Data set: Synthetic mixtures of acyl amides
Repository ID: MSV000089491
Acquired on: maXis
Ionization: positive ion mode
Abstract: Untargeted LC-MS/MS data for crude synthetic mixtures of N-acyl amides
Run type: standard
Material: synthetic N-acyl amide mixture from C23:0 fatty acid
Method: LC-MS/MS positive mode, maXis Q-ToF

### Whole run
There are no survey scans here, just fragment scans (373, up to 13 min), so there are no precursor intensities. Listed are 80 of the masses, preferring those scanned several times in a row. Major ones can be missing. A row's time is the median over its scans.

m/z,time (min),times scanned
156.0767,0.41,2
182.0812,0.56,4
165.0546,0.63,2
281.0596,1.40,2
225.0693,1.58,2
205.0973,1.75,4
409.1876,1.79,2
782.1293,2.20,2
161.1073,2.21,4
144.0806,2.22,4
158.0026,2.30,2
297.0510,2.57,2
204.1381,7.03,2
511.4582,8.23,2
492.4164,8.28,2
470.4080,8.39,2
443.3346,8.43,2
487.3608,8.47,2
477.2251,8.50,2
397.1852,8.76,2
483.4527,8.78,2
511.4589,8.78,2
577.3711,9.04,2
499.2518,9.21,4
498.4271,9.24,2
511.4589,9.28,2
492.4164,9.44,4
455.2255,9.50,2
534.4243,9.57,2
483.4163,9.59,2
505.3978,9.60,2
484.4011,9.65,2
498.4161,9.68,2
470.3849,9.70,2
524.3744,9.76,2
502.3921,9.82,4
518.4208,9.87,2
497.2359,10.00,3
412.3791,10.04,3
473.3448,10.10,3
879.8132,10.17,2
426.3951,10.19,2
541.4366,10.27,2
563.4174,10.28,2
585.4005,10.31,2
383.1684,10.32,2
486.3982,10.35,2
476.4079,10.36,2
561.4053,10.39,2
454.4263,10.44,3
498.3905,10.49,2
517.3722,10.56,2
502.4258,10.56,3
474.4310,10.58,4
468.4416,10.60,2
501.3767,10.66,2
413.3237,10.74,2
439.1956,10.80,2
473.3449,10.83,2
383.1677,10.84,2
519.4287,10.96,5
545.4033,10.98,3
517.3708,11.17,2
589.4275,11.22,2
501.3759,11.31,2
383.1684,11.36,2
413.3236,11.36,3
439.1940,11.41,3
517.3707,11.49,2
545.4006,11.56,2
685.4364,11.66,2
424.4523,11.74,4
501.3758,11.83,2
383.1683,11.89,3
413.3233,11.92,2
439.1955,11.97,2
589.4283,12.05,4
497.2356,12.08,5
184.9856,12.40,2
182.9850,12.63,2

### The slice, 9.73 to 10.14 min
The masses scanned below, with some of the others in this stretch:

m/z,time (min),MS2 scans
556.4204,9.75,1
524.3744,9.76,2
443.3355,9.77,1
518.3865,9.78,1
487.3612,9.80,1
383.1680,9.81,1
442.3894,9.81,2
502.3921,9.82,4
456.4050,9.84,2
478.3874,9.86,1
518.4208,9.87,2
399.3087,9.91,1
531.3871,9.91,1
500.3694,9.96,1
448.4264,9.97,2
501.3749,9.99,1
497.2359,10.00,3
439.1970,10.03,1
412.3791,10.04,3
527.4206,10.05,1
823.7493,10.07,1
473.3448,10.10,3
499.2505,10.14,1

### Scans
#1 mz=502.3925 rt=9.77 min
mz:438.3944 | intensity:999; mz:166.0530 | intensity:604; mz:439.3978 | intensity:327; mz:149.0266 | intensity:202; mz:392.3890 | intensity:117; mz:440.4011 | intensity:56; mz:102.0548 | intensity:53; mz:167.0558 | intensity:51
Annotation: Ion C28H56NO4S+, likely [M+H]+ of C28H55NO4S; structure open. Class: Carboxylic acids and derivatives.
Ranked candidates for C28H55NO4S [M+H]+:
  CCCCCCCCCCCCCCCCCCCCCCC(=O)NC(CCS(C)=O)C(=O)O (in silico): 15%
  something else: 85%
Annotated peaks:
  438.3944: C27H52NO3+ (loss of CH4OS)
  392.3890: C26H50NO+
  166.0530: C5H12NO3S+
  149.0266: C5H9O3S+
  102.0548: C4H8NO2+

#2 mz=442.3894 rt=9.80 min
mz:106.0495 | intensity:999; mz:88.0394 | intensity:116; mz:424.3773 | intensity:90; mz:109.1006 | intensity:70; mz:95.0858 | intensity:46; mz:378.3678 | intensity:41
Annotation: Level 2: Ser-C23:0 | C26H51NO4 | [M+H]+ | CCCCCCCCCCCCCCCCCCCCCCC(=O)NC(CO)C(=O)O The spectrum does not place double bonds or branches.
Annotated peaks:
  424.3773: C26H50NO3+ (loss of H2O)
  109.1006: C8H13+
  106.0495: C3H8NO3+
  95.0858: C7H11+
  88.0394: C3H6NO2+

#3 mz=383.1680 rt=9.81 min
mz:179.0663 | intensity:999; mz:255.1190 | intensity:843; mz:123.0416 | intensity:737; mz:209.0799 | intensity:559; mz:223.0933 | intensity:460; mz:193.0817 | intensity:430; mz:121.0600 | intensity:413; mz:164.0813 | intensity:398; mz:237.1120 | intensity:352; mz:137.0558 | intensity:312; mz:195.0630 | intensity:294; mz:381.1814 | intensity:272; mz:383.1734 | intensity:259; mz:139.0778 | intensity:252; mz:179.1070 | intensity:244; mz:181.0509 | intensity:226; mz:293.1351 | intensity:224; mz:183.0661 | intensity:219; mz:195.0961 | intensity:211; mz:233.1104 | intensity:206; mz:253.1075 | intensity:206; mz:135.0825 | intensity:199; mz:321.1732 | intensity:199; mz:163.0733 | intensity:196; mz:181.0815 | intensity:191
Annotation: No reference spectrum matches. No confident formula.

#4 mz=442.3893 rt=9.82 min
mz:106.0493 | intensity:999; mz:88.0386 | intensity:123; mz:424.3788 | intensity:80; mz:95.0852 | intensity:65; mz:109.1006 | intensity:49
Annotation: [M+H]+ of Ser-C23:0 (C26H51NO4); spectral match. CCCCCCCCCCCCCCCCCCCCCCC(=O)NC(CO)C(=O)O Branching and double-bond position are not determined by this spectrum.
Annotated peaks:
  424.3788: C26H50NO3+ (loss of H2O)
  109.1006: C8H13+
  106.0493: C3H8NO3+
  95.0852: C7H11+
  88.0386: C3H6NO2+

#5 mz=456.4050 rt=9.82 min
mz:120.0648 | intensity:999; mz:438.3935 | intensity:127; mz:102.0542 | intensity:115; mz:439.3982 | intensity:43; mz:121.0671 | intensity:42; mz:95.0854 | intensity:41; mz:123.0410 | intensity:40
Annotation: Level 2: C27H53NO4 | [M+H]+ | CCCCCCCCCCCCCCCCCCCCCCC(=O)NC(C(=O)O)C(C)O Chain isomers are possible.
Annotated peaks:
  438.3935: C27H52NO3+ (loss of H2O)
  120.0648: C4H10NO3+
  102.0542: C4H8NO2+
  95.0854: C7H11+

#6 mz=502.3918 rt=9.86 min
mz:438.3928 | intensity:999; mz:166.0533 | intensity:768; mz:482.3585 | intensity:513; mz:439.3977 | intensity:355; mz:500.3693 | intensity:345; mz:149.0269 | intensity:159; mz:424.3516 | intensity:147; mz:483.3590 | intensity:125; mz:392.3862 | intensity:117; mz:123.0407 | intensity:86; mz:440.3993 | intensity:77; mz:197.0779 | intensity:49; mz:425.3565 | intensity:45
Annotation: Ion C28H56NO4S+, likely [M+H]+ of C28H55NO4S; structure open. Class: Carboxylic acids and derivatives.
Ranked candidates for C28H55NO4S [M+H]+:
  CCCCCCCCCCCCCCCCCCCCCCC(=O)NC(CCS(C)=O)C(=O)O (in silico): 15%
  something else: 85%
Annotated peaks:
  438.3928: C27H52NO3+ (loss of CH4OS)
  392.3862: C26H50NO+
  166.0533: C5H12NO3S+
  149.0269: C5H9O3S+

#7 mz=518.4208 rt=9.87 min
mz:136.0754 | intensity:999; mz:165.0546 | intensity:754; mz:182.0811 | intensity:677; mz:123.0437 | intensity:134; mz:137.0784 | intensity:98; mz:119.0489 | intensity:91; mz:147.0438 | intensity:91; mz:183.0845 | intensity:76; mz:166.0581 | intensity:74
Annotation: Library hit: C(CC)CCCCCCCCCCCCCCCCCCCC(=O)NC(Cc1ccc(O)cc1)C(=O)O; C32H55NO4; [M+H]+. Branching and double-bond position are not determined by this spectrum.
Annotated peaks:
  182.0811: C9H12NO3+
  165.0546: C9H9O3+
  147.0438: C9H7O2+
  136.0754: C8H10NO+
  119.0489: C8H7O+

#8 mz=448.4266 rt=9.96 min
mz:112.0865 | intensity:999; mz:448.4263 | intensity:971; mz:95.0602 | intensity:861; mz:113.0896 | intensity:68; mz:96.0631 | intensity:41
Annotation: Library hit: histamine-C23:0; C28H53N3O; [M+H]+; CCCCCCCCCCCCCCCCCCCCCCC(=O)NCCc1ncc[nH]1. The spectrum does not place double bonds or branches.
Annotated peaks:
  448.4263: precursor
  112.0865: C5H10N3+
  95.0602: C5H7N2+

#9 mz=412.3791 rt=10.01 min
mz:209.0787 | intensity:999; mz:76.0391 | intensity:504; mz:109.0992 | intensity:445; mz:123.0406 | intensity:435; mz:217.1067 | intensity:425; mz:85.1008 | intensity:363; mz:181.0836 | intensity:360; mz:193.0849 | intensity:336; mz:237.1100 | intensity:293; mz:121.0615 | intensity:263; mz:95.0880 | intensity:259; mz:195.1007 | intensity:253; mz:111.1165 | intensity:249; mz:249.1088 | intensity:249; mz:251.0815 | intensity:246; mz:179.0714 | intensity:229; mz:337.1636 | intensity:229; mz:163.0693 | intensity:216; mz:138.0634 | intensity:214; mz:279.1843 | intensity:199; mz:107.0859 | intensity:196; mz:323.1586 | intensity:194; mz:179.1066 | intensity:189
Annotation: Ion C25H50NO3+, likely [M+H]+ of C25H49NO3; structure open. Some main peaks are unassigned, so the spectrum may be mixed.

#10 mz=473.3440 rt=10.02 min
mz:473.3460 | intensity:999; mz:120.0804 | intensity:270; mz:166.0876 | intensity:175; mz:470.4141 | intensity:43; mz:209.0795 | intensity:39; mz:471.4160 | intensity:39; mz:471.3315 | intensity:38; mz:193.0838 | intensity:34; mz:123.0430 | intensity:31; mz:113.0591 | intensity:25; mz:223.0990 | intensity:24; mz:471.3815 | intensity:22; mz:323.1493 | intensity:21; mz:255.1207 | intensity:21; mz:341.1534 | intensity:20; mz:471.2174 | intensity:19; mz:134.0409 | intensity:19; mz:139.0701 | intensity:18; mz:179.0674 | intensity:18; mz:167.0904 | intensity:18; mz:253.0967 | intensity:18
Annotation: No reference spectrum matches. No confident formula. Small ions: 120.0804 C8H10N+, 113.0591 C6H9O2+. Possible markers: 120.0804 (phenylalanine immonium).

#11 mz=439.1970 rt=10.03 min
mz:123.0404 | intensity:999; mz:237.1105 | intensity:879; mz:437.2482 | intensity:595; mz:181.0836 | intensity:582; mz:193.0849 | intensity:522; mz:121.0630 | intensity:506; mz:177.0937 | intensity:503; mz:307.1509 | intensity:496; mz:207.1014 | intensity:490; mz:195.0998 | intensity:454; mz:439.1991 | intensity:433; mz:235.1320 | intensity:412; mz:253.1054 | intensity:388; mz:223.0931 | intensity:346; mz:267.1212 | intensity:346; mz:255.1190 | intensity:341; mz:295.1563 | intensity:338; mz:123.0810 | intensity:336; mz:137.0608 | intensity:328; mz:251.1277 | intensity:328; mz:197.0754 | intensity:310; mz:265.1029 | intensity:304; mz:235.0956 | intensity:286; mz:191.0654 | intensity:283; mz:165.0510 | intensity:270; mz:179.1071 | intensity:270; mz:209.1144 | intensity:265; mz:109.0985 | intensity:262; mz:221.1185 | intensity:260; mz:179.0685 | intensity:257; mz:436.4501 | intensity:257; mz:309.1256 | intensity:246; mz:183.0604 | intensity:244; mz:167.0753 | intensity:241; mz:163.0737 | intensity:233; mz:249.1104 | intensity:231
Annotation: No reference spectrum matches. No confident formula.

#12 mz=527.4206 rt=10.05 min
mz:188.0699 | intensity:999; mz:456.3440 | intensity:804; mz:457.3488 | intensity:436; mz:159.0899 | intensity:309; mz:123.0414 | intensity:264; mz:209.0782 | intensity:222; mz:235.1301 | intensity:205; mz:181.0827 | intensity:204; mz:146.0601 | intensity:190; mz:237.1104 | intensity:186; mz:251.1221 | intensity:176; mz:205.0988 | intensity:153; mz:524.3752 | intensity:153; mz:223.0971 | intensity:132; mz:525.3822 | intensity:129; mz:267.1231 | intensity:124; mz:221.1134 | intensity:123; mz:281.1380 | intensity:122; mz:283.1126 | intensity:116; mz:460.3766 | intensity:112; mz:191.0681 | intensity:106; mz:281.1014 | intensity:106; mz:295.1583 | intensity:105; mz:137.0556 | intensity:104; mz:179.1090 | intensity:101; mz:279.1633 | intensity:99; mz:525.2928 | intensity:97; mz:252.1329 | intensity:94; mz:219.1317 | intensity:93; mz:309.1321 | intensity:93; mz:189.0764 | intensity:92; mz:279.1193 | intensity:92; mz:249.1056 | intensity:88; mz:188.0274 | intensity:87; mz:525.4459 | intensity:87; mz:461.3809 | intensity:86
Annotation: Ion formula probably C33H55N2O3+.

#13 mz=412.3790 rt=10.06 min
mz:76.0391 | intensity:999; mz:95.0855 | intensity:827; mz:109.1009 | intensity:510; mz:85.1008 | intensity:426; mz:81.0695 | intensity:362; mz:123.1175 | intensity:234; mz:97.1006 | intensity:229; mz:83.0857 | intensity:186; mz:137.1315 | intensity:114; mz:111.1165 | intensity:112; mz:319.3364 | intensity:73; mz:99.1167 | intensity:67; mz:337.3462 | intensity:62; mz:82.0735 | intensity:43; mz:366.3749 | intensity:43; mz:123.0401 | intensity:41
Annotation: [M+H]+, C25H49NO3, CCCCCCCCCCCCCCCCCCCCCCC(=O)NCC(=O)O, Tricosanoylglycine [level 2] Branching and double-bond position are not determined by this spectrum.
Annotated peaks:
  337.3462: C23H45O+ (loss of C2H5NO2)
  319.3364: C23H43+ (loss of C2H7NO3)
  137.1315: C10H17+
  123.1175: C9H15+
  111.1165: C8H15+
  109.1009: C8H13+
  99.1167: C7H15+
  97.1006: C7H13+
  95.0855: C7H11+
  85.1008: C6H13+
  83.0857: C6H11+
  81.0695: C6H9+
  76.0391: C2H6NO2+

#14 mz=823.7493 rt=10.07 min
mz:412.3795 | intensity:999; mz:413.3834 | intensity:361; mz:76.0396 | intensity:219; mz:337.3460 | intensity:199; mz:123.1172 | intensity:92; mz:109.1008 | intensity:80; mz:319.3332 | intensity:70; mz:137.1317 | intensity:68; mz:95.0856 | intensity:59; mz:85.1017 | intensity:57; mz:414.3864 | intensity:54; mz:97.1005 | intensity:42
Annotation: Appears at about the same time as scan 13, and together they fit one molecule, C25H49NO3, as [M+H]+ there and [2M+H]+ here. That would make the ion C50H99N2O6+.
Annotated peaks:
  412.3795: C28H48N2+•
  337.3460: C23H45O+
  137.1317: C10H17+
  123.1172: C9H15+
  109.1008: C8H13+
  97.1005: C7H13+
  95.0856: C7H11+
  85.1017: C6H13+
  76.0396: C2H6NO2+

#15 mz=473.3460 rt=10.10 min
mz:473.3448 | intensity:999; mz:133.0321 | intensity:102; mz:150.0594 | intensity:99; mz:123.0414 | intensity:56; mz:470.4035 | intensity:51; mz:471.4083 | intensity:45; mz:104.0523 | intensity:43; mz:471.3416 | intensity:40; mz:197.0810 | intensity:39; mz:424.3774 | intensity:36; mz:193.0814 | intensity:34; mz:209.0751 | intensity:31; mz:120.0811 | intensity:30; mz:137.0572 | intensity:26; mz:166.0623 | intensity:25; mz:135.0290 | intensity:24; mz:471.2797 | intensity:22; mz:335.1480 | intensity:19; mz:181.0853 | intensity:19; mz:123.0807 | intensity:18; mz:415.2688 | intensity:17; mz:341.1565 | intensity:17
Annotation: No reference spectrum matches. No confident formula. Small ions: 123.0807 C8H11O+, 120.0811 C8H10N+. Possible markers: 120.0811 (phenylalanine immonium).

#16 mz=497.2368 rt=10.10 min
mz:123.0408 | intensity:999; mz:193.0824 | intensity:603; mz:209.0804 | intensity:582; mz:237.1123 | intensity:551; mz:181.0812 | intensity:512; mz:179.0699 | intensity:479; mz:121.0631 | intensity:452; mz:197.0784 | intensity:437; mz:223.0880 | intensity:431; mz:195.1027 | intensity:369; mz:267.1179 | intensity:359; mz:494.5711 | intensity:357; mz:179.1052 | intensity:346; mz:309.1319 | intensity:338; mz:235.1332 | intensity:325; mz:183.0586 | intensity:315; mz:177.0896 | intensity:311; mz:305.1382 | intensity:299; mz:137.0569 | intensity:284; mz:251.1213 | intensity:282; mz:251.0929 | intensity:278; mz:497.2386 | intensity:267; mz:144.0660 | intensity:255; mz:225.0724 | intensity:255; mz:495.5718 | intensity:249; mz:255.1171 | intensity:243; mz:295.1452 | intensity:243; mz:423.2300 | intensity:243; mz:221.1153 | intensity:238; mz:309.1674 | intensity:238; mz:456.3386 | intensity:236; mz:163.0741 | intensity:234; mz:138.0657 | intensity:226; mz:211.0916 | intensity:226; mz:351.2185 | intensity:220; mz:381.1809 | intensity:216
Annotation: Ion formula probably C23H38NaO10+. This scan alone may not settle the call.

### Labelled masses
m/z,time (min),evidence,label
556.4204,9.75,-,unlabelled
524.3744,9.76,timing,probably [M+Na]+ of the molecule that gives 502.3921 (C28H55NO4S)
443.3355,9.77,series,"likely an ethoxylated polymer, in a series 44.026 Da apart in neutral mass"
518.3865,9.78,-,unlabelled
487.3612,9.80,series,"likely an ethoxylated polymer, in a series 44.026 Da apart in neutral mass"
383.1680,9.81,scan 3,unlabelled
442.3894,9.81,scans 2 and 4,"putatively Ser-C23:0 or an isomer, C26H51NO4 [M+H]+"
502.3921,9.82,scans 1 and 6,probably C28H55NO4S [M+H]+
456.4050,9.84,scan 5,"putatively CCCCCCCCCCCCCCCCCCCCCCC(=O)NC(C(=O)O)C(C)O or an isomer, C27H53NO4 [M+H]+"
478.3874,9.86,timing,probably [M+Na]+ of the molecule that gives 456.4050 (putatively CCCCCCCCCCCCCCCCCCCCCCC(=O)NC(C(=O)O)C(C)O or an isomer)
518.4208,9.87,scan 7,"putatively CCCCCCCCCCCCCCCCCCCCCCC(=O)NC(Cc1ccc(O)cc1)C(=O)O or an isomer, C32H55NO4 [M+H]+"
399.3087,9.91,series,"likely an ethoxylated polymer, in a series 44.026 Da apart in neutral mass"
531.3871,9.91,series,"likely an ethoxylated polymer, in a series 44.026 Da apart in neutral mass"
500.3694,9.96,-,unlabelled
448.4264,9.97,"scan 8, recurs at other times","putatively histamine-C23:0 or an isomer, C28H53N3O [M+H]+ (perhaps background, or a peak's tail)"
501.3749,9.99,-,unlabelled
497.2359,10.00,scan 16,tentatively C23H38NaO10+
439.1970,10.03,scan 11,unlabelled
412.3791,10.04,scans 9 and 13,"putatively Tricosanoylglycine or an isomer, C25H49NO3 [M+H]+"
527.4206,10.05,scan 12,tentatively C33H55N2O3+
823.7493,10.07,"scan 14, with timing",probably [2M+H]+ of the molecule that gives 412.3791 (putatively Tricosanoylglycine or an isomer)
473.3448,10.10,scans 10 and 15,unlabelled
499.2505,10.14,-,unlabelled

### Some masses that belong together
- At 9.82 min, 2 masses probably come from one molecule, C28H55NO4S: 502.3921 [M+H]+ and 524.3744 [M+Na]+.
- At 9.84 min, 2 masses probably come from one molecule, putatively CCCCCCCCCCCCCCCCCCCCCCC(=O)NC(C(=O)O)C(C)O or an isomer (C27H53NO4): 456.4050 [M+H]+ and 478.3874 [M+Na]+.
- At 10.04 min, 2 masses probably come from one molecule, putatively Tricosanoylglycine or an isomer (C25H49NO3): 412.3791 [M+H]+ and 823.7493 [2M+H]+.